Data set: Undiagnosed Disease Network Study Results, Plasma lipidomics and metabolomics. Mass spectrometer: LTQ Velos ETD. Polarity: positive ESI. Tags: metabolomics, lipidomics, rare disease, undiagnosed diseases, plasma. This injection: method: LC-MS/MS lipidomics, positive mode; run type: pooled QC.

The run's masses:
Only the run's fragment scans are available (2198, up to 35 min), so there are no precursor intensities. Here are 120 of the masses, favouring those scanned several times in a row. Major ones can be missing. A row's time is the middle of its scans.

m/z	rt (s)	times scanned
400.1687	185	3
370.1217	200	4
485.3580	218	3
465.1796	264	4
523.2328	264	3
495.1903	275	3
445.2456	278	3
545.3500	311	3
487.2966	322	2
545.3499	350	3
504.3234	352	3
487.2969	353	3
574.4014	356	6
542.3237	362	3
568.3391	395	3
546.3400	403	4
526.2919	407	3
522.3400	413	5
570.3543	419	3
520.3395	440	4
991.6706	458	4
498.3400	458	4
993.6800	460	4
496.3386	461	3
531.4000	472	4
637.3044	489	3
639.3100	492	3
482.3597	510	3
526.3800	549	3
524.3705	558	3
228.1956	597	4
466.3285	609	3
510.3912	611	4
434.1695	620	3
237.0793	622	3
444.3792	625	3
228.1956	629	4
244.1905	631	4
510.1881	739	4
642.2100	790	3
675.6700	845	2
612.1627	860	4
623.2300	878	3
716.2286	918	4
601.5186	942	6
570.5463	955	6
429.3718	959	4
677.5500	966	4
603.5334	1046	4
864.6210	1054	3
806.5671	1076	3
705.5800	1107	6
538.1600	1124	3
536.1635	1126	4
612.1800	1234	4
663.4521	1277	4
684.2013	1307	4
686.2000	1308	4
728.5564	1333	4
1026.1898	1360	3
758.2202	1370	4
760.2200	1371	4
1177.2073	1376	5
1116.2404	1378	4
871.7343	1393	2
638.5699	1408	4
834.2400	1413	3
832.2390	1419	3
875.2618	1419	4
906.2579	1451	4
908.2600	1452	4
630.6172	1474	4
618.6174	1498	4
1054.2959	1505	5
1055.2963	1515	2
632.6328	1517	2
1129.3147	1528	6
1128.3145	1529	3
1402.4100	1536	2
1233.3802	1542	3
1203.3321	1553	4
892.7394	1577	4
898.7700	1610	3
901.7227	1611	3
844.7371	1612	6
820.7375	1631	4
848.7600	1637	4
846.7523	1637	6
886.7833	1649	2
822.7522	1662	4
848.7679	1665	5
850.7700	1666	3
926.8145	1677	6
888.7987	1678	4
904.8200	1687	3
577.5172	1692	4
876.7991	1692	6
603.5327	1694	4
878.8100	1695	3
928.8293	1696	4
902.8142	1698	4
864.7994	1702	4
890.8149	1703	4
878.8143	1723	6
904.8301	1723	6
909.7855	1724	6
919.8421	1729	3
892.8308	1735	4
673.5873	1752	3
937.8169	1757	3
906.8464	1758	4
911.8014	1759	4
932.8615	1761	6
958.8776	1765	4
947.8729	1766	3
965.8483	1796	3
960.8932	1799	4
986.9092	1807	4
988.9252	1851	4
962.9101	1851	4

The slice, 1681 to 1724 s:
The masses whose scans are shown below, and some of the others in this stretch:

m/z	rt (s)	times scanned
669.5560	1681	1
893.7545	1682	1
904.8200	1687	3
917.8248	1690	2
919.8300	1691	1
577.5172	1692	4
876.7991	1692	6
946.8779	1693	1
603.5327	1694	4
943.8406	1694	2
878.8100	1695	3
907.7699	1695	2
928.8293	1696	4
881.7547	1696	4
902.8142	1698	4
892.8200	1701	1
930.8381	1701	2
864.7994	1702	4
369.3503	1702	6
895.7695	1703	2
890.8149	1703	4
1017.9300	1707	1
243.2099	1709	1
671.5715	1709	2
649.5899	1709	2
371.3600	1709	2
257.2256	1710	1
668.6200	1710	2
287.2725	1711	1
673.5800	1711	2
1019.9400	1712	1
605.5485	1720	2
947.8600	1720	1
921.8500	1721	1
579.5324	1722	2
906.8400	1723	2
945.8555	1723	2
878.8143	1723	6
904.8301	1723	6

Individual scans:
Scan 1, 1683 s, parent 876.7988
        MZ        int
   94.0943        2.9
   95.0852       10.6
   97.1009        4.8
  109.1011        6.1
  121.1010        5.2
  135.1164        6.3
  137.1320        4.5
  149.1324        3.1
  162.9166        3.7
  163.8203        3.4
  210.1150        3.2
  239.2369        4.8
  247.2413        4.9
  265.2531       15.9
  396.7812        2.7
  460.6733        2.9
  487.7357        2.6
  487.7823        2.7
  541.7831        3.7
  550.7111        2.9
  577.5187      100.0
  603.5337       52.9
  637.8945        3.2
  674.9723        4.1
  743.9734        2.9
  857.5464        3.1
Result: Lipid: TG 52:2 (C55H102O6, [M+NH4]+).
Peaks:
  95.0852 = C7H11+
  97.1009 = C7H13+
  109.1011 = C8H13+
  121.1010 = C9H13+
  135.1164 = C10H15+
  137.1320 = C10H17+
  239.2369 = C16H31O+
  247.2413 = C18H31+
  265.2531 = C18H33O+
  577.5187 = C37H69O4+
  603.5337 = C39H71O4+

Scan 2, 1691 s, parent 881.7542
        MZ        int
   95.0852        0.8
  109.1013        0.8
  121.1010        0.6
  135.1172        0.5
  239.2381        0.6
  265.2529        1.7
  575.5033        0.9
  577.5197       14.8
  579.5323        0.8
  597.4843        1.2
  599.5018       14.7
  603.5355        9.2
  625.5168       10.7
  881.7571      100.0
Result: Elutes with scan 1, and together they fit one molecule, C55H102O6, as [M+NH4]+ there and [M+Na]+ here. So this ion is probably C55H102NaO6+.
Peaks:
  95.0852 = C7H11+
  109.1013 = C8H13+
  265.2529 = C18H33O+
  575.5033 = C37H67O4+
  577.5197 = C37H69O4+
  597.4843 = C37H66NaO4+
  603.5355 = C39H71O4+
  625.5168 = C39H70NaO4+
  881.7571 = C55H102NaO6+ (precursor)

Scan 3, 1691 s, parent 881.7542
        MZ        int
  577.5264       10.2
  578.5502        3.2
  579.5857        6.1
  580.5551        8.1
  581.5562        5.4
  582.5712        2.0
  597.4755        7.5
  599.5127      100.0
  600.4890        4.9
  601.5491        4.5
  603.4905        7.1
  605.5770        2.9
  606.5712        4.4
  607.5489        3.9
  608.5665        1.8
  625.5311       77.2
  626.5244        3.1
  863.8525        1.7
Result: Elutes with scan 1, and together they fit one molecule, C55H102O6, as [M+NH4]+ there and [M+Na]+ here. That would make the ion C55H102NaO6+.

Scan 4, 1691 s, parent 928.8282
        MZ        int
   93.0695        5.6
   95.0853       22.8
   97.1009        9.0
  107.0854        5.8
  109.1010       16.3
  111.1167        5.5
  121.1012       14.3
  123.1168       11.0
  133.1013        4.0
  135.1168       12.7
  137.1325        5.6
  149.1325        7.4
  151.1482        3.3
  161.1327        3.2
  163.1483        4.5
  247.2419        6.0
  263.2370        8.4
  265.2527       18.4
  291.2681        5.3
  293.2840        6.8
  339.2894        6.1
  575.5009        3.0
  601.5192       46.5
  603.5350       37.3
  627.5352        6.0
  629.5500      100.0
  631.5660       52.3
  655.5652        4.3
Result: [M+NH4]+ of TG 56:4, C59H106O6 (rule-based lipid annotation).
Peaks:
  93.0695 = C7H9+
  95.0853 = C7H11+
  97.1009 = C7H13+
  107.0854 = C8H11+
  109.1010 = C8H13+
  111.1167 = C8H15+
  121.1012 = C9H13+
  123.1168 = C9H15+
  135.1168 = C10H15+
  137.1325 = C10H17+
  149.1325 = C11H17+
  163.1483 = C12H19+
  247.2419 = C18H31+
  263.2370 = C18H31O+
  265.2527 = C18H33O+
  291.2681 = C20H35O+
  293.2840 = C20H37O+
  339.2894 = C21H39O3+
  601.5192 = C39H69O4+
  603.5350 = C39H71O4+
  627.5352 = C41H71O4+
  629.5500 = C41H73O4+
  631.5660 = C41H75O4+
  655.5652 = C43H75O4+

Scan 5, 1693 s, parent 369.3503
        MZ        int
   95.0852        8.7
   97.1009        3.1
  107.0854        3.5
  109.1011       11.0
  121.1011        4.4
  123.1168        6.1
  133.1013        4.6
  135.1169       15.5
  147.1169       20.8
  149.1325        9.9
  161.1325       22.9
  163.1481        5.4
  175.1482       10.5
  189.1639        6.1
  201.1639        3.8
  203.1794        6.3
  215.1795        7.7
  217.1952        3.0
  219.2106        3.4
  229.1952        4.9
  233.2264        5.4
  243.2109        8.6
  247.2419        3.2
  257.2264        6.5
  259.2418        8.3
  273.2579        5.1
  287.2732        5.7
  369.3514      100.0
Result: Ion formula C27H45+; adduct and structure open. (p = 1.00). Likely class: Steroids and steroid derivatives.
Peaks:
  95.0852 = C7H11+
  97.1009 = C7H13+
  107.0854 = C8H11+
  109.1011 = C8H13+
  121.1011 = C9H13+
  123.1168 = C9H15+
  133.1013 = C10H13+
  135.1169 = C10H15+
  147.1169 = C11H15+
  149.1325 = C11H17+
  161.1325 = C12H17+
  163.1481 = C12H19+
  175.1482 = C13H19+
  189.1639 = C14H21+
  201.1639 = C15H21+
  203.1794 = C15H23+
  215.1795 = C16H23+
  217.1952 = C16H25+
  219.2106 = C16H27+
  229.1952 = C17H25+
  233.2264 = C17H29+
  243.2109 = C18H27+
  247.2419 = C18H31+
  257.2264 = C19H29+
  259.2418 = C19H31+
  273.2579 = C20H33+ (C7H12 lost)
  287.2732 = C21H35+ (C6H10 lost)
  369.3514 = C27H45+ (precursor)

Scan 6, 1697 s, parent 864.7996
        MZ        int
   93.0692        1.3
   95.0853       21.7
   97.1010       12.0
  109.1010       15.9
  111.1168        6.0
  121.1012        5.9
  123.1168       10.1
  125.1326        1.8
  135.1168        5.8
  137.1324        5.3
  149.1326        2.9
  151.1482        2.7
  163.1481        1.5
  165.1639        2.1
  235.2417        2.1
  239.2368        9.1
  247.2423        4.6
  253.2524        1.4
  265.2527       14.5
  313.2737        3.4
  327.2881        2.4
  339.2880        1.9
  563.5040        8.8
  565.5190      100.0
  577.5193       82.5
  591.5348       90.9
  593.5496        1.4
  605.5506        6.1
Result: [M+NH4]+ of TG 51:1, C54H102O6 (rule-based lipid annotation).
Peaks:
  95.0853 = C7H11+
  97.1010 = C7H13+
  109.1010 = C8H13+
  111.1168 = C8H15+
  121.1012 = C9H13+
  123.1168 = C9H15+
  135.1168 = C10H15+
  137.1324 = C10H17+
  239.2368 = C16H31O+
  247.2423 = C18H31+
  265.2527 = C18H33O+
  563.5040 = C36H67O4+
  565.5190 = C36H69O4+
  577.5193 = C37H69O4+
  591.5348 = C38H71O4+
  605.5506 = C39H73O4+

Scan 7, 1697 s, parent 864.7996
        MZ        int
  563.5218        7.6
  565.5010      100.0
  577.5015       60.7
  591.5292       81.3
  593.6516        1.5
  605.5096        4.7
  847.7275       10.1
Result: Best ion formula, uncertain: C54H106NO6+. A better scan would help confirm this.

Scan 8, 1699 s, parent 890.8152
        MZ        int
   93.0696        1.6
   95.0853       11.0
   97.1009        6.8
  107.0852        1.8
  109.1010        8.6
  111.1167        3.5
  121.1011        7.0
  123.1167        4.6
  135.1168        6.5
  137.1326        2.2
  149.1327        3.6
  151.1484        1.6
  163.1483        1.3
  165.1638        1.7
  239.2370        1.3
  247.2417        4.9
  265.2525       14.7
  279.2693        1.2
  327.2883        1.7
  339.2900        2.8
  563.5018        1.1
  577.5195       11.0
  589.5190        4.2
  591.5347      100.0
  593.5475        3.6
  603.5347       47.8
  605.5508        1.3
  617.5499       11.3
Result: triacylglycerol; TG 53:2; C56H104O6; [M+NH4]+.
Peaks:
  95.0853 = C7H11+
  97.1009 = C7H13+
  109.1010 = C8H13+
  121.1011 = C9H13+
  123.1167 = C9H15+
  135.1168 = C10H15+
  247.2417 = C18H31+
  265.2525 = C18H33O+
  577.5195 = C37H69O4+
  589.5190 = C38H69O4+
  591.5347 = C38H71O4+
  603.5347 = C39H71O4+
  617.5499 = C40H73O4+

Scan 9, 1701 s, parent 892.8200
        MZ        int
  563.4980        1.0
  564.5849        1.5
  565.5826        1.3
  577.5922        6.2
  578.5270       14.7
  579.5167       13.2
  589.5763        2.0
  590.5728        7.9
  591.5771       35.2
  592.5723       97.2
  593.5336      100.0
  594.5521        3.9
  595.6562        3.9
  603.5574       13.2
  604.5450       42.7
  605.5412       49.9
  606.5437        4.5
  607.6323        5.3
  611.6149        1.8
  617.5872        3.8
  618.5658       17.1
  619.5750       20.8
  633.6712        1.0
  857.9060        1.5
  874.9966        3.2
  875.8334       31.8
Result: Best ion formula, uncertain: C56H108NO6+. The selected precursor is its M+2 isotope peak.

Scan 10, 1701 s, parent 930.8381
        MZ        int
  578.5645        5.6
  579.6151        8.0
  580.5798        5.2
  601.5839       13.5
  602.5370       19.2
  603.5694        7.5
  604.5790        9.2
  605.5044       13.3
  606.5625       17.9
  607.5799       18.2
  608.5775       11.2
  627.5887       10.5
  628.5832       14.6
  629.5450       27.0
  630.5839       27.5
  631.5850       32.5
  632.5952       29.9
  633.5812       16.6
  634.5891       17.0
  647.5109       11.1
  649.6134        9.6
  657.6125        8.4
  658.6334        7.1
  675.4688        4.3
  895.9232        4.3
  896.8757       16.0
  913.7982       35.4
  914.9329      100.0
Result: Ion formula C59H110NO6+; adduct and structure open. The selected precursor is its M+2 isotope peak.

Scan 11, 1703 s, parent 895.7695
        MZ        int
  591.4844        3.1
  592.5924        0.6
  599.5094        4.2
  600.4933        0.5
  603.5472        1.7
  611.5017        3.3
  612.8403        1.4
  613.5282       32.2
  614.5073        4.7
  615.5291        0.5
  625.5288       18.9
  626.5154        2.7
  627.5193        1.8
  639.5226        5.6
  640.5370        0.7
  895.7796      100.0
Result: Comes out with scan 8, and the two masses fit one molecule, C56H104O6, as [M+NH4]+ there and [M+Na]+ here. That would make the ion C56H104NaO6+.

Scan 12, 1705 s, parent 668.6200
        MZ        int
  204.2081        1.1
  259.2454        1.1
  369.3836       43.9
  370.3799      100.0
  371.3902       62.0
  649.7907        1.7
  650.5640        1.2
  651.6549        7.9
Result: Best ion formula, uncertain: C41H82NO5+. A better scan would help confirm this.

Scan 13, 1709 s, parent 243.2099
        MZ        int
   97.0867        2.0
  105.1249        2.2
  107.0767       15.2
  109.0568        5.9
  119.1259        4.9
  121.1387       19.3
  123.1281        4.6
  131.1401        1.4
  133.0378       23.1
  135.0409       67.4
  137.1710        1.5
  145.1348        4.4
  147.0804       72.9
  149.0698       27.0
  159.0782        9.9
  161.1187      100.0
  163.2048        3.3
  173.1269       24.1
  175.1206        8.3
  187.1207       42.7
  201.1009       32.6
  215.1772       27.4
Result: Ion formula C18H27+; adduct and structure open. A better scan would help confirm this. Much of the strong signal is not assigned to this ion.

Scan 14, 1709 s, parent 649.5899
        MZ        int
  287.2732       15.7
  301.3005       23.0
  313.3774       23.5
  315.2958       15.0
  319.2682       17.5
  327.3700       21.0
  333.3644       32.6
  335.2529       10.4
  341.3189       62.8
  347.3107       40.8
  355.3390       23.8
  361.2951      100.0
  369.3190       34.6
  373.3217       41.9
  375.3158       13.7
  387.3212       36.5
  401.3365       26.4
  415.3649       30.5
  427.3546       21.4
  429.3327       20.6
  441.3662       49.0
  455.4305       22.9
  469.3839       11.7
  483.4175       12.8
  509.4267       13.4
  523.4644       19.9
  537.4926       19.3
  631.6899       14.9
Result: Best ion formula, uncertain: C45H77O2+. A better scan would help confirm this. Much of the strong signal is not assigned to this ion.

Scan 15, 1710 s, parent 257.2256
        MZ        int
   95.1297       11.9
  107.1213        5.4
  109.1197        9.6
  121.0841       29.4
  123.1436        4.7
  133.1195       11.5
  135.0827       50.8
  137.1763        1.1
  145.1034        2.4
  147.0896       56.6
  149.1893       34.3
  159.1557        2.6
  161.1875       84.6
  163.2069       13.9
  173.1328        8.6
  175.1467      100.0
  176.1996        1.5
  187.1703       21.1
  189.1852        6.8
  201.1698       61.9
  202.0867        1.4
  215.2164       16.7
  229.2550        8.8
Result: Ion formula C19H29+; adduct and structure open. A better scan would help confirm this. Much of the strong signal is not assigned to this ion.

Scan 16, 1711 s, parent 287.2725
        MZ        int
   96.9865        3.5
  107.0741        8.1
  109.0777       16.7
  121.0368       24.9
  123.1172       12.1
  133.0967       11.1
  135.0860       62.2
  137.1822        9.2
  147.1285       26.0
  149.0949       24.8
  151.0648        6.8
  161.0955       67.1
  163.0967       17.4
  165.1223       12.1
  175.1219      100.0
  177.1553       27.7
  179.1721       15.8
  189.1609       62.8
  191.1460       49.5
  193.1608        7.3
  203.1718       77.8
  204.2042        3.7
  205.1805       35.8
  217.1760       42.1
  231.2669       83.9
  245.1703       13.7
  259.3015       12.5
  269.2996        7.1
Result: Ion formula C21H35+; adduct and structure open. A better scan would help confirm this. Much of the strong signal is not assigned to this ion.

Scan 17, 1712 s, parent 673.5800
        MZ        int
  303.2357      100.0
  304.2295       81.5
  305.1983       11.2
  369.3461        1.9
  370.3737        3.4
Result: Best ion formula, uncertain: C45H76NaO2+. The selected precursor is its M+2 isotope peak.

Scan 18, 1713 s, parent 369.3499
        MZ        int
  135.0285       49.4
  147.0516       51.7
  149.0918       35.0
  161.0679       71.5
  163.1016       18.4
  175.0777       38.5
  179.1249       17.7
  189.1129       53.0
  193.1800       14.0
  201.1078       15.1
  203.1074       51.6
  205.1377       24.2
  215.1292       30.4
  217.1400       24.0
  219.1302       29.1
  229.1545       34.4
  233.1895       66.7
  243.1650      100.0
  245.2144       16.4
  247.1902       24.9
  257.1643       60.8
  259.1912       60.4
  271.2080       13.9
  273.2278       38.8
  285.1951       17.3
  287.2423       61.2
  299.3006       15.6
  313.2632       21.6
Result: Ion formula C27H45+; adduct and structure open. A better scan would help confirm this. Much of the strong signal is not assigned to this ion.

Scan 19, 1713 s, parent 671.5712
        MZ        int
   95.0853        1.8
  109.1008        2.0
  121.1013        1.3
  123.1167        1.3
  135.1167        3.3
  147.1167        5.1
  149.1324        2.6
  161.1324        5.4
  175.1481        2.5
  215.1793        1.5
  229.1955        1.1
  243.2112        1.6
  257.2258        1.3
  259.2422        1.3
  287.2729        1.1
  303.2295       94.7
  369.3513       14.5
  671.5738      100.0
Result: C45H76O2, [M+Na]+: CE 18:2 or an isomer (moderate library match). Class: cholesteryl ester.
Peaks:
  121.1013 = C9H13+
  161.1324 = C12H17+
  259.2422 = C19H31+
  303.2295 = C18H32NaO2+
  369.3513 = C27H45+
  671.5738 = C45H76NaO2+ (precursor)

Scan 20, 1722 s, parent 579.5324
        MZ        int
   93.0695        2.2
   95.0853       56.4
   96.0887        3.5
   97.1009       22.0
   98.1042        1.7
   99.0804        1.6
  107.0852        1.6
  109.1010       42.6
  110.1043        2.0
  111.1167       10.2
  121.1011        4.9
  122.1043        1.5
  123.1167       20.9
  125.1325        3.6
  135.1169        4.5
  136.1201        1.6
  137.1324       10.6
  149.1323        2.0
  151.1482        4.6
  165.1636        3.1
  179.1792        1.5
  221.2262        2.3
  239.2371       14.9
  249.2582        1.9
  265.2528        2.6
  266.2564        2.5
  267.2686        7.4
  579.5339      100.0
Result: Best ion formula, uncertain: C37H71O4+.
Peaks:
  95.0853 = C7H11+
  97.1009 = C7H13+
  109.1010 = C8H13+
  111.1167 = C8H15+
  121.1011 = C9H13+
  123.1167 = C9H15+
  125.1325 = C9H17+
  135.1169 = C10H15+
  137.1324 = C10H17+
  151.1482 = C11H19+
  165.1636 = C12H21+
  221.2262 = C16H29+
  239.2371 = C16H31O+
  265.2528 = C18H33O+
  267.2686 = C18H35O+
  579.5339 = C37H71O4+ (precursor)

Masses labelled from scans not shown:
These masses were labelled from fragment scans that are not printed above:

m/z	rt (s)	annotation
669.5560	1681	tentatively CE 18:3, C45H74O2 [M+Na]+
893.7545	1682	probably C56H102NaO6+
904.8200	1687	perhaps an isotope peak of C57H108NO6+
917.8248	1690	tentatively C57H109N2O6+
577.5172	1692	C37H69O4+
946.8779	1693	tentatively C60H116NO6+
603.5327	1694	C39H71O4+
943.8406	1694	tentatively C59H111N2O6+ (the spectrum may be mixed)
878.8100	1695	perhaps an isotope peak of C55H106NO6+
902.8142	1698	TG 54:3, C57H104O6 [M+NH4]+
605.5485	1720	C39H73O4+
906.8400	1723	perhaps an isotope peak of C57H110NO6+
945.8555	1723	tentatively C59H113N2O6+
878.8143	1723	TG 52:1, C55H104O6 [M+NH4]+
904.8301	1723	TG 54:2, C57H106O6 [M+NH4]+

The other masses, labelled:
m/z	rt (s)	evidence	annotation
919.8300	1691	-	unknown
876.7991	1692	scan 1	TG 52:2, C55H102O6 [M+NH4]+
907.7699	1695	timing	probably [M+Na]+ of the molecule that gives 902.8142 (TG 54:3)
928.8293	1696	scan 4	TG 56:4, C59H106O6 [M+NH4]+
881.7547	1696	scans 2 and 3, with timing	probably [M+Na]+ of the molecule that gives 876.7991 (TG 52:2)
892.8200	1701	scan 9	perhaps an isotope peak of C56H108NO6+
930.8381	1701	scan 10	perhaps an isotope peak of C59H110NO6+
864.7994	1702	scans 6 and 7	TG 51:1, C54H102O6 [M+NH4]+
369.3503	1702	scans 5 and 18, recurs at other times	C27H45+ (perhaps background, or a peak's tail)
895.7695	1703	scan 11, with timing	probably [M+Na]+ of the molecule that gives 890.8149 (TG 53:2)
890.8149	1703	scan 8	TG 53:2, C56H104O6 [M+NH4]+
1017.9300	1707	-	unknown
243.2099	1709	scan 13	probably C18H27+ (the spectrum may be mixed)
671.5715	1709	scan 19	tentatively CE 18:2 or an isomer, C45H76O2 [M+Na]+
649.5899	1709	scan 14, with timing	probably [M+H]+ of the molecule that gives 671.5715 (tentatively CE 18:2 or an isomer)
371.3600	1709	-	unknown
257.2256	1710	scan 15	probably C19H29+ (the spectrum may be mixed)
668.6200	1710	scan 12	tentatively C41H82NO5+
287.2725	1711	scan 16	probably C21H35+ (the spectrum may be mixed)
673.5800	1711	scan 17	perhaps an isotope peak of C45H76NaO2+
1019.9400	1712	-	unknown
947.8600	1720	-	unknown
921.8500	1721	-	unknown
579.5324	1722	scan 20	tentatively C37H71O4+

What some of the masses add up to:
- At 1692 s, 2 masses probably come from one molecule, TG 52:2 (C55H102O6): 876.7991 [M+NH4]+ and 881.7547 [M+Na]+.
- At 1698 s, 2 masses probably come from one molecule, TG 54:3 (C57H104O6): 902.8142 [M+NH4]+ and 907.7699 [M+Na]+.
- At 1703 s, 2 masses probably come from one molecule, TG 53:2 (C56H104O6): 890.8149 [M+NH4]+ and 895.7695 [M+Na]+.
- At 1709 s, 2 masses probably come from one molecule, tentatively CE 18:2 or an isomer (C45H76O2): 671.5715 [M+Na]+ and 649.5899 [M+H]+.